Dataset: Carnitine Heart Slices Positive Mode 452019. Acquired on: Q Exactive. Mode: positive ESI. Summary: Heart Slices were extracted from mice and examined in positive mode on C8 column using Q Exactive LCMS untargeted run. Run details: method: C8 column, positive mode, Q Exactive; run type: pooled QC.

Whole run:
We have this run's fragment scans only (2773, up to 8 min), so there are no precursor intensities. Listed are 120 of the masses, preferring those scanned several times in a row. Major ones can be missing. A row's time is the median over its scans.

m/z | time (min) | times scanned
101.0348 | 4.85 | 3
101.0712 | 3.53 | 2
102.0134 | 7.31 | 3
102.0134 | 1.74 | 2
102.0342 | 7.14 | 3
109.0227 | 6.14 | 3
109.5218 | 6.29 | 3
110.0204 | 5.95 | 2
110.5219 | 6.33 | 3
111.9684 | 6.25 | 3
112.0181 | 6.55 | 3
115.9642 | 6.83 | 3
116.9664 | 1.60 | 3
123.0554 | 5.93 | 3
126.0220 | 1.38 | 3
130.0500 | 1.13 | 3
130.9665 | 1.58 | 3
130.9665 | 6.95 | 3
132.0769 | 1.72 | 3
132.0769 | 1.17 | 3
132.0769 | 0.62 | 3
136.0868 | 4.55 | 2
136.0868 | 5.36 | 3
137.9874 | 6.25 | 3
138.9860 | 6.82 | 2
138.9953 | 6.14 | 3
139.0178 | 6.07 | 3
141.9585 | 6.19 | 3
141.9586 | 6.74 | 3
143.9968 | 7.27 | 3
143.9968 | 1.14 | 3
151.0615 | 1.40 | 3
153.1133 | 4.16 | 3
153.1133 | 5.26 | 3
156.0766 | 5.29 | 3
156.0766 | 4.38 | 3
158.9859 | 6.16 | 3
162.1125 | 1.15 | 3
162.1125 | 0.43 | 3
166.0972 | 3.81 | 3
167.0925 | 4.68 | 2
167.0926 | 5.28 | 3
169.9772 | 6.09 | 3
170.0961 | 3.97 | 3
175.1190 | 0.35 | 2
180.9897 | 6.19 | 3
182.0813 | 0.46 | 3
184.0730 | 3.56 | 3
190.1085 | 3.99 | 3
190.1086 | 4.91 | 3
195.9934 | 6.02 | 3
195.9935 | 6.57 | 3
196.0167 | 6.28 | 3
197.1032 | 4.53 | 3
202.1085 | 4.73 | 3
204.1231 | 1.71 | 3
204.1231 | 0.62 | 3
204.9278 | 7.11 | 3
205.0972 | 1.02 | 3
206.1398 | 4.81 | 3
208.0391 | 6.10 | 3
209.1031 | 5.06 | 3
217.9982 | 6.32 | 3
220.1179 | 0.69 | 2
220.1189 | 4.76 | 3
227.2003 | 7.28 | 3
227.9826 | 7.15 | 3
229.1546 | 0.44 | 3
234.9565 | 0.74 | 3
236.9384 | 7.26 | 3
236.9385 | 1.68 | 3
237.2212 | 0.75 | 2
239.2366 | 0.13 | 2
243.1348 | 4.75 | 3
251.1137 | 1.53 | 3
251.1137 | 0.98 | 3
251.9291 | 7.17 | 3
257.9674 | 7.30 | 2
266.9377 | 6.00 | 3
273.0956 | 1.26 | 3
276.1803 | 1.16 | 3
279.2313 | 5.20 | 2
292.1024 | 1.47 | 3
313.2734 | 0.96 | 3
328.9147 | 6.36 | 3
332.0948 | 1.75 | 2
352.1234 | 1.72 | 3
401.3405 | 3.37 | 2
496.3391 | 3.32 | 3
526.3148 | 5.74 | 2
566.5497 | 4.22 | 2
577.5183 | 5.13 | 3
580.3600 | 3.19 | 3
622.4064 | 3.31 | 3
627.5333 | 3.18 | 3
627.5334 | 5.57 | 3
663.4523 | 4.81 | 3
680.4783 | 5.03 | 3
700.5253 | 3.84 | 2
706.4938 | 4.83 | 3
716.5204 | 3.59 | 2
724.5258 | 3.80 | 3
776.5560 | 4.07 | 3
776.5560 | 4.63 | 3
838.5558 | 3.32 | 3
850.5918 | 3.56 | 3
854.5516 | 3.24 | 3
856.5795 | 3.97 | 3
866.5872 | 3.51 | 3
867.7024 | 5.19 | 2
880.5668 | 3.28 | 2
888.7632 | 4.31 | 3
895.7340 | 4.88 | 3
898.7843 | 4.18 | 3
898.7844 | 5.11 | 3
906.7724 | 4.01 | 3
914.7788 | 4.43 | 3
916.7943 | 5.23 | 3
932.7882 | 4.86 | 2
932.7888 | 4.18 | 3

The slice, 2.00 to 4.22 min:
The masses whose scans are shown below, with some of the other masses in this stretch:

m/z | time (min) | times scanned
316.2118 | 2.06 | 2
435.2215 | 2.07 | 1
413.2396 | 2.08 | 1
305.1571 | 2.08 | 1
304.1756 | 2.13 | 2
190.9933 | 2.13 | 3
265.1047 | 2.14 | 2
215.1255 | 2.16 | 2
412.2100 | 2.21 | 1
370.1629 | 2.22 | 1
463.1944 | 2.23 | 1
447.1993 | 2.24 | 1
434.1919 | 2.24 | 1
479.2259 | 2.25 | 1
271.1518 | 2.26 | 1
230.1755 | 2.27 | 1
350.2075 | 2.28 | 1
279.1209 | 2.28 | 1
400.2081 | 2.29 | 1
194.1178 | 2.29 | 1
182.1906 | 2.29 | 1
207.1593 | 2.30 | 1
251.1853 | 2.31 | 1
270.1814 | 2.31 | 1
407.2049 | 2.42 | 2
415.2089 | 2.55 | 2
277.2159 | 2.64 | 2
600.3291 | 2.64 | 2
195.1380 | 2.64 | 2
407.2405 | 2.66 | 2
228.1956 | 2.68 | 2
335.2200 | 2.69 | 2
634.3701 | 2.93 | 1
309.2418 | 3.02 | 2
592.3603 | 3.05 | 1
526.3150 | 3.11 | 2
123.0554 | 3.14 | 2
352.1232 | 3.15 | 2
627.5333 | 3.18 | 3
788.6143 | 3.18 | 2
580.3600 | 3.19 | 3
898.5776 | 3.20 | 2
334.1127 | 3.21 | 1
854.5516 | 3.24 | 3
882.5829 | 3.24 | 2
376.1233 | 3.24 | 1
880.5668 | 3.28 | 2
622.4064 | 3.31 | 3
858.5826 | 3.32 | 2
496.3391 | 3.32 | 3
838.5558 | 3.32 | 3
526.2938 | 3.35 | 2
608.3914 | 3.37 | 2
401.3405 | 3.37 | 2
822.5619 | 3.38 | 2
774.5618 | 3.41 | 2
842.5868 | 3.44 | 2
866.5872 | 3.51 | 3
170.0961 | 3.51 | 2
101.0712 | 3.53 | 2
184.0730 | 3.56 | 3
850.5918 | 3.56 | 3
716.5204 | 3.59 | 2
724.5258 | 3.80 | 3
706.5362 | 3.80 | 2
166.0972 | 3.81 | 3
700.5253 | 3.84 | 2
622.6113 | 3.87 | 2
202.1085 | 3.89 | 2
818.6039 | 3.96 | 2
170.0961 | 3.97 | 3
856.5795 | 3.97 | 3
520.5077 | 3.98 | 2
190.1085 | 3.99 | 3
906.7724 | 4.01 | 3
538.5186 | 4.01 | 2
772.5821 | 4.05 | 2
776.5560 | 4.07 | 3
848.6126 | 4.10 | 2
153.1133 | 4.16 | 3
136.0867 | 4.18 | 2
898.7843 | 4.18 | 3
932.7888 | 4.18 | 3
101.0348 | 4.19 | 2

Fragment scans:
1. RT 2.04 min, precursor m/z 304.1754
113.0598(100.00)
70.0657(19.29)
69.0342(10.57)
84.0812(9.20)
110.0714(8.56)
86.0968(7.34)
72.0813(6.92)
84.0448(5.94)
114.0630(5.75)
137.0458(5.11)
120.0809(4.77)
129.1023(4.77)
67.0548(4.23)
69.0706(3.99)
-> Tentatively C=C(C)C(=O)OCCOCCOCCOC(=O)C(=C)C (C14H22O6, [M+NH4]+).
Structure candidates for C14H22O6 [M+NH4]+, most likely first: C=C(C)C(=O)OCCOCCOCCOC(=O)C(=C)C: 0.55; none of these: 0.45
Fragment ions: 67.0548: C5H7+; 69.0342: C4H5O+; 113.0598: C6H9O2+ (loss of C8H17NO4); 137.0458: C4H9O5+ (loss of C10H17NO)

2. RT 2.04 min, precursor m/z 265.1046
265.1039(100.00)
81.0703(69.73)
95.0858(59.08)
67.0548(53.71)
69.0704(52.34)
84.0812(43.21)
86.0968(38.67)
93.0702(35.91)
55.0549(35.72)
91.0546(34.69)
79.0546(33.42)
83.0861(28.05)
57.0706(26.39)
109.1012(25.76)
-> By mass alone: 109.1012 C8H13+, 95.0858 C7H11+, 93.0702 C7H9+, 91.0546 C7H7+, 86.0968 C5H12N+, 84.0812 C5H10N+, 83.0861 C6H11+, 81.0703 C6H9+, 79.0546 C6H7+, 69.0704 C5H9+, 67.0548 C5H7+, 57.0706 C4H9+, 55.0549 C4H7+.

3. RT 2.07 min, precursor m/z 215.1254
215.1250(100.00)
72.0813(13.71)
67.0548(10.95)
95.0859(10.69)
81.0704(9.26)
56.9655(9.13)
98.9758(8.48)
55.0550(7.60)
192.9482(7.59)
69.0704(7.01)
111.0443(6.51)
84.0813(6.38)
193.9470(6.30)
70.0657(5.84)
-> By mass alone: 84.0813 C5H10N+, 72.0813 C4H10N+, 70.0657 C4H8N+.

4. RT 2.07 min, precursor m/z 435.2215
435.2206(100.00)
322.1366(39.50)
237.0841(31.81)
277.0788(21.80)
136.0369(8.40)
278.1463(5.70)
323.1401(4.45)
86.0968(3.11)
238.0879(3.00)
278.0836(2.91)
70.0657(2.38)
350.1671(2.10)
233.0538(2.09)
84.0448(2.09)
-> By mass alone: 86.0968 C5H12N+, 84.0448 C4H6NO+, 70.0657 C4H8N+.

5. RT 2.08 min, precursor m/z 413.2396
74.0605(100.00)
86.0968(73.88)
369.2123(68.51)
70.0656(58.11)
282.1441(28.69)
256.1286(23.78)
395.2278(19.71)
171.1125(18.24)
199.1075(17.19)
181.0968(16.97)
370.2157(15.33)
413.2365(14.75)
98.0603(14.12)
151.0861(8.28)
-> Ion formula probably C19H33N4O6+.
Fragment ions: 70.0656: C4H8N+; 74.0605: C3H8NO+; 86.0968: C5H12N+; 98.0603: C5H8NO+; 151.0861: C8H11N2O+; 171.1125: C8H15N2O2+; 181.0968: C9H13N2O2+; 199.1075: C9H15N2O3+; 256.1286: C11H18N3O4+ (loss of C8H15NO2); 413.2365: C19H33N4O6+ (precursor)

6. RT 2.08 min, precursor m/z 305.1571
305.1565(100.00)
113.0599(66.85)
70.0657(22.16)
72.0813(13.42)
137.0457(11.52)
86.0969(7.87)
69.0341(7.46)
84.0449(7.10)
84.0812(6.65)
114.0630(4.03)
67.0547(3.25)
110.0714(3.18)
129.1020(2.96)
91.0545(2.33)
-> By mass alone: 113.0599 C6H9O2+, 86.0969 C5H12N+, 84.0812 C5H10N+, 84.0449 C4H6NO+, 72.0813 C4H10N+, 70.0657 C4H8N+, 69.0341 C4H5O+.

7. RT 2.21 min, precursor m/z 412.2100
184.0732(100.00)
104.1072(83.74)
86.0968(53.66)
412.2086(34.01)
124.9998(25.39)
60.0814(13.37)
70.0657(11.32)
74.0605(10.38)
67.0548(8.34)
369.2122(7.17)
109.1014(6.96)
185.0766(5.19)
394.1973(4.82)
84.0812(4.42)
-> A weak lead: LPC 9:1;O, C17H34NO8P, [M+H]+.
Fragment ions: 60.0814: C3H10N+; 67.0548: C5H7+; 70.0657: C4H8N+; 74.0605: C3H8NO+; 84.0812: C5H10N+; 86.0968: C5H12N+; 104.1072: C5H14NO+; 109.1014: C8H13+; 124.9998: C2H6O4P+; 184.0732: C5H15NO4P+; 412.2086: C17H35NO8P+ (precursor)

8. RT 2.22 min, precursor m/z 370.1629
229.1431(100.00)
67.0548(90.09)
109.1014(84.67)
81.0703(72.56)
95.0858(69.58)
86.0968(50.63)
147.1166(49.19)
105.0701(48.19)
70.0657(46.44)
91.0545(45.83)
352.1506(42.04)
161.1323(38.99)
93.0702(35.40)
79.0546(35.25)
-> Ion formula probably C14H29NO8P+.
Fragment ions: 67.0548: C5H7+; 70.0657: C4H8N+; 79.0546: C6H7+; 81.0703: C6H9+; 86.0968: C5H12N+; 91.0545: C7H7+; 93.0702: C7H9+; 95.0858: C7H11+; 105.0701: C8H9+; 109.1014: C8H13+; 147.1166: C11H15+; 161.1323: C12H17+; 229.1431: C12H21O4+ (loss of C2H8NO4P)

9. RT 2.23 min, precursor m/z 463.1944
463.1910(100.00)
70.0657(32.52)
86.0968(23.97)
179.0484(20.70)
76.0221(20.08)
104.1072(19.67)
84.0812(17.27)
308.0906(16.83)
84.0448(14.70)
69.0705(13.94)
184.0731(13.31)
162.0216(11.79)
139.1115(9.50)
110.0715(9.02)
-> By mass alone: 110.0715 C5H8N3+, 104.1072 C5H14NO+, 86.0968 C5H12N+, 84.0812 C5H10N+, 84.0448 C4H6NO+, 70.0657 C4H8N+, 69.0705 C5H9+. Tentative formulas, best first: C18H32N4O8P+, score 0.26; C23H28N4NaO5+, score 0.09.

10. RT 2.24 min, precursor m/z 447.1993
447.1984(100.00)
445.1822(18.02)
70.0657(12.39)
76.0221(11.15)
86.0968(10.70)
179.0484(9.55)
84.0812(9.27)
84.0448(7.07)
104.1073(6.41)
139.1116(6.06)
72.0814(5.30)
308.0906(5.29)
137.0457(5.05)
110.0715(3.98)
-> By mass alone: 110.0715 C5H8N3+, 104.1073 C5H14NO+, 86.0968 C5H12N+, 84.0812 C5H10N+, 84.0448 C4H6NO+, 72.0814 C4H10N+, 70.0657 C4H8N+.

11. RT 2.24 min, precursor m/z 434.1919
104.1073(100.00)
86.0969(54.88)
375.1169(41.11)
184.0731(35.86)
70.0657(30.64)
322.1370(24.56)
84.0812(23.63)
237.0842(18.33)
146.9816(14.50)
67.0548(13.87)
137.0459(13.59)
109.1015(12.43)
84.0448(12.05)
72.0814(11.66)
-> Appears at about the same time as scan 7, and together they fit one molecule, C17H34NO8P, as [M+H]+ there and [M+Na]+ here. A weak lead: LPC 9:1;O, C17H34NO8P, [M+Na]+. A better scan would help confirm this.
Fragment ions: 67.0548: C5H7+; 70.0657: C4H8N+; 72.0814: C4H10N+; 84.0448: C4H6NO+; 84.0812: C5H10N+; 86.0969: C5H12N+; 104.1073: C5H14NO+; 109.1015: C8H13+; 146.9816: C2H5NaO4P+

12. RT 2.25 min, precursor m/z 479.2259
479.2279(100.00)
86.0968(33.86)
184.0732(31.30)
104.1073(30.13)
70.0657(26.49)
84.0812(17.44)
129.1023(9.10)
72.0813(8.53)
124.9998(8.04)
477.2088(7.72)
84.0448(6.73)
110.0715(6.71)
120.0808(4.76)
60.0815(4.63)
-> By mass alone: 120.0808 C8H10N+, 110.0715 C5H8N3+, 104.1073 C5H14NO+, 86.0968 C5H12N+, 84.0812 C5H10N+, 84.0448 C4H6NO+, 72.0813 C4H10N+, 70.0657 C4H8N+, 60.0815 C3H10N+.

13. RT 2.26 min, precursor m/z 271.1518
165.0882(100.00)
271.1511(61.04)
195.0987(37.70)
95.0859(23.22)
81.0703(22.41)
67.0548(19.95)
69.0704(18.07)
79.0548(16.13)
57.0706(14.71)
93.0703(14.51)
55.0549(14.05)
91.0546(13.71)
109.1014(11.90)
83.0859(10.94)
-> By mass alone: 109.1014 C8H13+, 95.0859 C7H11+, 93.0703 C7H9+, 91.0546 C7H7+, 83.0859 C6H11+, 81.0703 C6H9+, 79.0548 C6H7+, 69.0704 C5H9+, 67.0548 C5H7+, 57.0706 C4H9+, 55.0549 C4H7+.

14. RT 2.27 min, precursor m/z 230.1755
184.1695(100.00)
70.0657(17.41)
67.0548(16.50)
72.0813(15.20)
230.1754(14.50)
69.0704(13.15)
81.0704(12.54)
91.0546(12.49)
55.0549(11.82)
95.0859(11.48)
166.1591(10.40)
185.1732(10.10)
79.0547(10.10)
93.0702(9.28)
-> Likely formula C12H23NO3 ([M+H]+, ion C12H24NO3+).
Fragment ions: 55.0549: C4H7+ (loss of C8H17NO3); 67.0548: C5H7+ (loss of C7H17NO3); 69.0704: C5H9+ (loss of C7H15NO3); 70.0657: C4H8N+ (loss of C8H16O3); 72.0813: C4H10N+ (loss of C8H14O3); 79.0547: C6H7+; 81.0704: C6H9+ (loss of C6H15NO3); 91.0546: C7H7+; 93.0702: C7H9+; 95.0859: C7H11+ (loss of C5H13NO3); 166.1591: C11H20N+ (loss of CH2O2 + H2O); 184.1695: C11H22NO+ (loss of CH2O2); 230.1754: C12H24NO3+ (precursor)

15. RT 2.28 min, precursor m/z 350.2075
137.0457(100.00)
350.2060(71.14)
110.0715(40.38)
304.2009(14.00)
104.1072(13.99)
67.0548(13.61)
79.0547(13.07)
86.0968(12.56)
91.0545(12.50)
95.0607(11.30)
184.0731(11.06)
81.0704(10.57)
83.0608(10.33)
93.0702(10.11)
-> By mass alone: 110.0715 C5H8N3+, 104.1072 C5H14NO+, 95.0607 C5H7N2+, 93.0702 C7H9+, 91.0545 C7H7+, 86.0968 C5H12N+, 83.0608 C4H7N2+, 81.0704 C6H9+, 79.0547 C6H7+, 67.0548 C5H7+.

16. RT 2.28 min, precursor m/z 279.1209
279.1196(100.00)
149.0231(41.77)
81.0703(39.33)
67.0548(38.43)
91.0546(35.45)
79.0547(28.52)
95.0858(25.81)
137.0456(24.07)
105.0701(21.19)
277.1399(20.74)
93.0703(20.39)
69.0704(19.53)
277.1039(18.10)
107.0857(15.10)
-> By mass alone: 107.0857 C8H11+, 105.0701 C8H9+, 95.0858 C7H11+, 93.0703 C7H9+, 91.0546 C7H7+, 81.0703 C6H9+, 79.0547 C6H7+, 69.0704 C5H9+, 67.0548 C5H7+.

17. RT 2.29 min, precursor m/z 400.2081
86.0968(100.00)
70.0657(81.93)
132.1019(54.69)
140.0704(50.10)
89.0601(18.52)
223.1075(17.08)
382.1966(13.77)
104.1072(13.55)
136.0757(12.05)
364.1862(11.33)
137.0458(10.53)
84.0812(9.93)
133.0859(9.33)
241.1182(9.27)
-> By mass alone: 104.1072 C5H14NO+, 89.0601 C4H9O2+, 86.0968 C5H12N+, 84.0812 C5H10N+, 70.0657 C4H8N+. Tentative formulas, best first: C18H30N3O7+, score 0.30.

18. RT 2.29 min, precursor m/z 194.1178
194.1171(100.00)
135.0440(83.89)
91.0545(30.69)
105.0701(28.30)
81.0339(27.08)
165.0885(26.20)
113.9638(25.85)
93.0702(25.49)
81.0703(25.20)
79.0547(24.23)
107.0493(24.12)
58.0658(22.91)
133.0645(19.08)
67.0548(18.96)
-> Ion formula probably C11H16NO2+.
Fragment ions: 58.0658: C3H8N+ (loss of C8H8O2); 67.0548: C5H7+ (loss of C6H9NO2); 79.0547: C6H7+ (loss of C5H9NO2); 81.0339: C5H5O+ (loss of C6H11NO); 81.0703: C6H9+ (loss of C5H7NO2); 91.0545: C7H7+ (loss of C4H9NO2); 93.0702: C7H9+ (loss of C4H7NO2); 105.0701: C8H9+ (loss of C3H7NO2); 107.0493: C7H7O+ (loss of C4H9NO); 133.0645: C9H9O+ (loss of C2H7NO); 135.0440: C8H7O2+ (loss of C3H9N); 194.1171: C11H16NO2+ (precursor)

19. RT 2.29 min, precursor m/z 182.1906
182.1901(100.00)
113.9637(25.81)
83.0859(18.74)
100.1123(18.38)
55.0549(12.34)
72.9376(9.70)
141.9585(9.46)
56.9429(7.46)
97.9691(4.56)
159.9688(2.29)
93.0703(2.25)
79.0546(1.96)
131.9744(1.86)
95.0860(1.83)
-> The ion is C12H24N+.

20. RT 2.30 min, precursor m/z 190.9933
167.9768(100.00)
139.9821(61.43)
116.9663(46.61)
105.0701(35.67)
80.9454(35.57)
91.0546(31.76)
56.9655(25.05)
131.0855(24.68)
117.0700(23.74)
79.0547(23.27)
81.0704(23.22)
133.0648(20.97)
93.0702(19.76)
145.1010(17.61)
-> Likely inorganic or metal-containing ion. A better scan would help confirm this.

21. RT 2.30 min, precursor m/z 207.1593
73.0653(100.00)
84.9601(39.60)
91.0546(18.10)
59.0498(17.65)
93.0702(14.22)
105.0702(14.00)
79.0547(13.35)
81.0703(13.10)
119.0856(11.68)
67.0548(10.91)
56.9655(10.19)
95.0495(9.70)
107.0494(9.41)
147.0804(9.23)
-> Ion formula probably C10H23O4+. A better scan would help confirm this.
Fragment ions: 59.0498: C3H7O+ (loss of C7H16O3); 67.0548: C5H7+; 73.0653: C4H9O+ (loss of C6H14O3); 79.0547: C6H7+; 81.0703: C6H9+; 91.0546: C7H7+; 93.0702: C7H9+; 95.0495: C6H7O+; 105.0702: C8H9+; 119.0856: C9H11+

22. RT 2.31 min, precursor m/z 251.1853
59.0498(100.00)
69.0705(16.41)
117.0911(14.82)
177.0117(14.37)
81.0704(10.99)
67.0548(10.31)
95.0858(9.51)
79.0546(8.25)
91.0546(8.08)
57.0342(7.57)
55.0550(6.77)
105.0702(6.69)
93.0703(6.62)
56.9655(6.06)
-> Likely formula C12H26O5 ([M+H]+, ion C12H27O5+). Class: Organooxygen compounds. A better scan would help confirm this.
Structure candidates for C12H26O5 [M+H]+, most likely first: Tetrapropylene glycol, CC(O)COC(C)COC(C)COC(C)CO: 0.27; none of these: 0.73
Fragment ions: 55.0550: C4H7+; 57.0342: C3H5O+; 59.0498: C3H7O+ (loss of C9H20O4); 67.0548: C5H7+; 69.0705: C5H9+; 79.0546: C6H7+; 81.0704: C6H9+; 91.0546: C7H7+; 93.0703: C7H9+; 95.0858: C7H11+; 105.0702: C8H9+; 117.0911: C6H13O2+ (loss of C6H14O3)

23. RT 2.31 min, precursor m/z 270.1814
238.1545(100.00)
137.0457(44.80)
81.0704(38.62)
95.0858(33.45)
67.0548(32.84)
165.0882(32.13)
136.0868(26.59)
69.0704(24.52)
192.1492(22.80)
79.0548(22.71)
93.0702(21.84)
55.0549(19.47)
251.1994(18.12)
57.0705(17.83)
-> By mass alone: 136.0868 C7H10N3+, 95.0858 C7H11+, 93.0702 C7H9+, 81.0704 C6H9+, 79.0548 C6H7+, 69.0704 C5H9+, 67.0548 C5H7+, 57.0705 C4H9+, 55.0549 C4H7+.

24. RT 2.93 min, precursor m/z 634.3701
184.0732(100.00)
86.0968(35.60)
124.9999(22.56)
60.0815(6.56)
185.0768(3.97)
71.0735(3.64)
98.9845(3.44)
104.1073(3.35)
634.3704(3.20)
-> The ion is C31H57NO10P+.
Fragment ions: 60.0815: C3H10N+; 86.0968: C5H12N+; 124.9999: C2H6O4P+; 184.0732: C5H15NO4P+; 634.3704: C31H57NO10P+ (precursor)

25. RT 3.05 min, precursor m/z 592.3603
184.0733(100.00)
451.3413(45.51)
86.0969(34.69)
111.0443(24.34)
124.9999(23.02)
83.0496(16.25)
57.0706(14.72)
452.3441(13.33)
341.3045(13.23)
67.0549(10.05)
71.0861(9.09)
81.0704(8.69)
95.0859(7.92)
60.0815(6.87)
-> The ion is C29H55NO9P+.
Fragment ions: 57.0706: C4H9+; 60.0815: C3H10N+; 67.0549: C5H7+; 71.0861: C5H11+; 81.0704: C6H9+; 83.0496: C5H7O+; 86.0969: C5H12N+; 95.0859: C7H11+; 111.0443: C6H7O2+; 124.9999: C2H6O4P+; 184.0733: C5H15NO4P+; 341.3045: C21H41O3+; 451.3413: C27H47O5+ (loss of C2H8NO4P)

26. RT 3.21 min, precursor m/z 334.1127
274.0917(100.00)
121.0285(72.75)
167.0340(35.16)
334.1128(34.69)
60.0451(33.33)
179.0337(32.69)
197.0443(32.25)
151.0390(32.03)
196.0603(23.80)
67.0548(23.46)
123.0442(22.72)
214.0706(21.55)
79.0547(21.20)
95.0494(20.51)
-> The ion is C13H20NO9+.
Fragment ions: 60.0451: C2H6NO+; 67.0548: C5H7+; 79.0547: C6H7+; 95.0494: C6H7O+; 121.0285: C7H5O2+; 123.0442: C7H7O2+; 151.0390: C8H7O3+ (loss of C5H13NO6); 167.0340: C8H7O4+ (loss of C5H13NO5); 179.0337: C9H7O4+; 196.0603: C9H10NO4+ (loss of C4H10O5); 197.0443: C9H9O5+ (loss of C4H11NO4); 214.0706: C9H12NO5+ (loss of C4H8O4); 274.0917: C11H16NO7+ (loss of C2H4O2); 334.1128: C13H20NO9+ (precursor)

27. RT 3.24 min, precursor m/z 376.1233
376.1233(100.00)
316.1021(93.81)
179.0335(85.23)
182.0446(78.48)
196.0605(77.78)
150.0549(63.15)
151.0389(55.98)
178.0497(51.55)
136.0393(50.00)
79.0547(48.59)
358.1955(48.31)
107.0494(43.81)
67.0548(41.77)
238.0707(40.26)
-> The ion is C15H22NO10+.
Fragment ions: 67.0548: C5H7+; 79.0547: C6H7+; 107.0494: C7H7O+; 136.0393: C7H6NO2+; 150.0549: C8H8NO2+; 151.0389: C8H7O3+; 178.0497: C9H8NO3+ (loss of C6H14O7); 179.0335: C9H7O4+ (loss of C6H15NO6); 182.0446: C8H8NO4+ (loss of C7H14O6); 196.0605: C9H10NO4+ (loss of C6H12O6); 238.0707: C11H12NO5+ (loss of C4H10O5); 316.1021: C13H18NO8+ (loss of C2H4O2); 376.1233: C15H22NO10+ (precursor)

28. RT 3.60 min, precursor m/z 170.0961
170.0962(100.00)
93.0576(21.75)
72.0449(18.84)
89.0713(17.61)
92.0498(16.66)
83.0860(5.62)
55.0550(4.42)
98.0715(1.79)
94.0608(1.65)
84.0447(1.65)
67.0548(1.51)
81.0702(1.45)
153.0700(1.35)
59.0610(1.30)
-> The ion is C12H12N+.
Fragment ions: 55.0550: C4H7+ (loss of C8H5N); 67.0548: C5H7+ (loss of C7H5N); 81.0702: C6H9+ (loss of C6H3N); 92.0498: C6H6N+ (loss of C6H6); 93.0576: C6H7N+•; 153.0700: C12H9+ (loss of NH3); 170.0962: C12H12N+ (precursor)

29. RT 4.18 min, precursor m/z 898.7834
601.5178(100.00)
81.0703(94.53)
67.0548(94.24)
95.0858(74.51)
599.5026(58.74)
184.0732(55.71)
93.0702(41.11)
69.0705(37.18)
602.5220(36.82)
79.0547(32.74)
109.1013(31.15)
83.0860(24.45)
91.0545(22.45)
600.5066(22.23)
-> Level 4: C57H104NO6+.
Fragment ions: 67.0548: C5H7+; 69.0705: C5H9+; 79.0547: C6H7+; 81.0703: C6H9+; 83.0860: C6H11+; 91.0545: C7H7+; 93.0702: C7H9+; 95.0858: C7H11+; 109.1013: C8H13+; 599.5026: C39H67O4+; 601.5178: C39H69O4+

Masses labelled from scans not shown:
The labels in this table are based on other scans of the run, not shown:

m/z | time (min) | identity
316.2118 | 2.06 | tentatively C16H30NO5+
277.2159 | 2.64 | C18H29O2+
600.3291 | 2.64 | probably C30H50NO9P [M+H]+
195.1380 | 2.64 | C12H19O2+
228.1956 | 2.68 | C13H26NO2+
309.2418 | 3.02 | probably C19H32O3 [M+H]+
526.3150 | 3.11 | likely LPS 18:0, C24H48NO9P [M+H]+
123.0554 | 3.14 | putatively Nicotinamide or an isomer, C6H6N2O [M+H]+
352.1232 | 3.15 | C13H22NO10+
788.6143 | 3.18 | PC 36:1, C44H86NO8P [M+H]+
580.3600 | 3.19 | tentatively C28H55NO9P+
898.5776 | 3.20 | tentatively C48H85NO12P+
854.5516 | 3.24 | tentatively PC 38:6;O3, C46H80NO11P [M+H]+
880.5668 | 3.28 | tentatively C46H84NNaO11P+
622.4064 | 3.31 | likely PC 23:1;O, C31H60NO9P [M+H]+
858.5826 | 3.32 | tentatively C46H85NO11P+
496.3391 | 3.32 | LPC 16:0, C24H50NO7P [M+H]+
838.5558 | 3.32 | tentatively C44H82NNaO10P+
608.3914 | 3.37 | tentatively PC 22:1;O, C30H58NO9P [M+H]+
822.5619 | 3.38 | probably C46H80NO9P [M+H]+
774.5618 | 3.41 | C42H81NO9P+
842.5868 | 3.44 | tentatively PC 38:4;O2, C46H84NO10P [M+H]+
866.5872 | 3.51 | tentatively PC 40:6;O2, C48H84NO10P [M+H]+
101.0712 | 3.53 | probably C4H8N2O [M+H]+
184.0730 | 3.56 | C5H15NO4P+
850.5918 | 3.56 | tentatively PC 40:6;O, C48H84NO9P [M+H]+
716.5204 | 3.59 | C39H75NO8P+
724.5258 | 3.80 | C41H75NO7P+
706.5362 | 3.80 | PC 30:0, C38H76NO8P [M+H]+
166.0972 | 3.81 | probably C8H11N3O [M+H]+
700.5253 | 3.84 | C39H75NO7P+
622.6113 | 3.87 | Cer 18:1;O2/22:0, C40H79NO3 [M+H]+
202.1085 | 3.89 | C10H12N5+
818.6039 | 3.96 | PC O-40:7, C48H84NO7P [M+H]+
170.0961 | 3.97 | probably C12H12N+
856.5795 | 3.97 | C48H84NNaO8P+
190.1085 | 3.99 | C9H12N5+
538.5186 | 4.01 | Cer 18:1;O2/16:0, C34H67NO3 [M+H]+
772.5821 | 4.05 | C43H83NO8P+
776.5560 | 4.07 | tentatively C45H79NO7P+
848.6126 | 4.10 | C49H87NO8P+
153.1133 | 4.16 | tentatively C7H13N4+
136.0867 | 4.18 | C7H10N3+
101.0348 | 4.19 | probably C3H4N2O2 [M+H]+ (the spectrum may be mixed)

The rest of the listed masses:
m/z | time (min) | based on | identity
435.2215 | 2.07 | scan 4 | unknown
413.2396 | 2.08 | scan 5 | tentatively C19H33N4O6+
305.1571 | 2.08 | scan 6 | unknown
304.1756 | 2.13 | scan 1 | tentatively C=C(C)C(=O)OCCOCCOCCOC(=O)C(=C)C, C14H22O6 [M+NH4]+, usually a lab contaminant
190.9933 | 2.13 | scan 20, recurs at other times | probably an inorganic or metal-containing ion (perhaps background, or a peak's tail)
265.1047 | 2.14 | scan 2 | unknown
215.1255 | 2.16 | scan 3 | unknown
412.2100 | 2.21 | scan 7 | tentatively LPC 9:1;O, C17H34NO8P [M+H]+
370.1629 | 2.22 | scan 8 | tentatively C14H29NO8P+
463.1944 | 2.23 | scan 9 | unknown
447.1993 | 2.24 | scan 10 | unknown
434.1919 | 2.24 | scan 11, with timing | probably [M+Na]+ of the molecule that gives 412.2100 (tentatively LPC 9:1;O)
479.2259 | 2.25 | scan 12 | unknown
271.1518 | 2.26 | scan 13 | unknown
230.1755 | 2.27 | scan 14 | probably C12H23NO3 [M+H]+
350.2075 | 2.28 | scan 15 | unknown
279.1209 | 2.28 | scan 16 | unknown
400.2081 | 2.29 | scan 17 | unknown
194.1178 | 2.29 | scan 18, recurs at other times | tentatively C11H16NO2+ (perhaps background, or a peak's tail)
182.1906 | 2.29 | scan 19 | probably C12H24N+
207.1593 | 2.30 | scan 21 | tentatively C10H23O4+
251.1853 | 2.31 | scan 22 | probably C12H26O5 [M+H]+
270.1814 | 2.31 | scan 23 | unknown
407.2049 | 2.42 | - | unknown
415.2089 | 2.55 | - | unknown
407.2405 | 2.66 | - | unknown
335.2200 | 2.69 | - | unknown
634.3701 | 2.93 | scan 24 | C31H57NO10P+
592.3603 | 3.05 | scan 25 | C29H55NO9P+
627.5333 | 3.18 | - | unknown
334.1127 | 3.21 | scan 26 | C13H20NO9+
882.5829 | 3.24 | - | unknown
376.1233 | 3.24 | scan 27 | C15H22NO10+
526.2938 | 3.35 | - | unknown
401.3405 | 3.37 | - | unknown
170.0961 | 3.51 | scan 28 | C12H12N+
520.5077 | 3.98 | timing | probably [M+H-H2O]+ of the molecule that gives 538.5186 (Cer 18:1;O2/16:0)
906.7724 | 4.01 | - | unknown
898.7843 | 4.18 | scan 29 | C57H104NO6+
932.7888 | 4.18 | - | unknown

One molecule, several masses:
- At 2.21 min, 2 masses probably come from one molecule, tentatively LPC 9:1;O (C17H34NO8P): 412.2100 [M+H]+ and 434.1919 [M+Na]+.
- At 4.01 min, 2 masses probably come from one molecule, Cer 18:1;O2/16:0 (C34H67NO3): 538.5186 [M+H]+ and 520.5077 [M+H-H2O]+.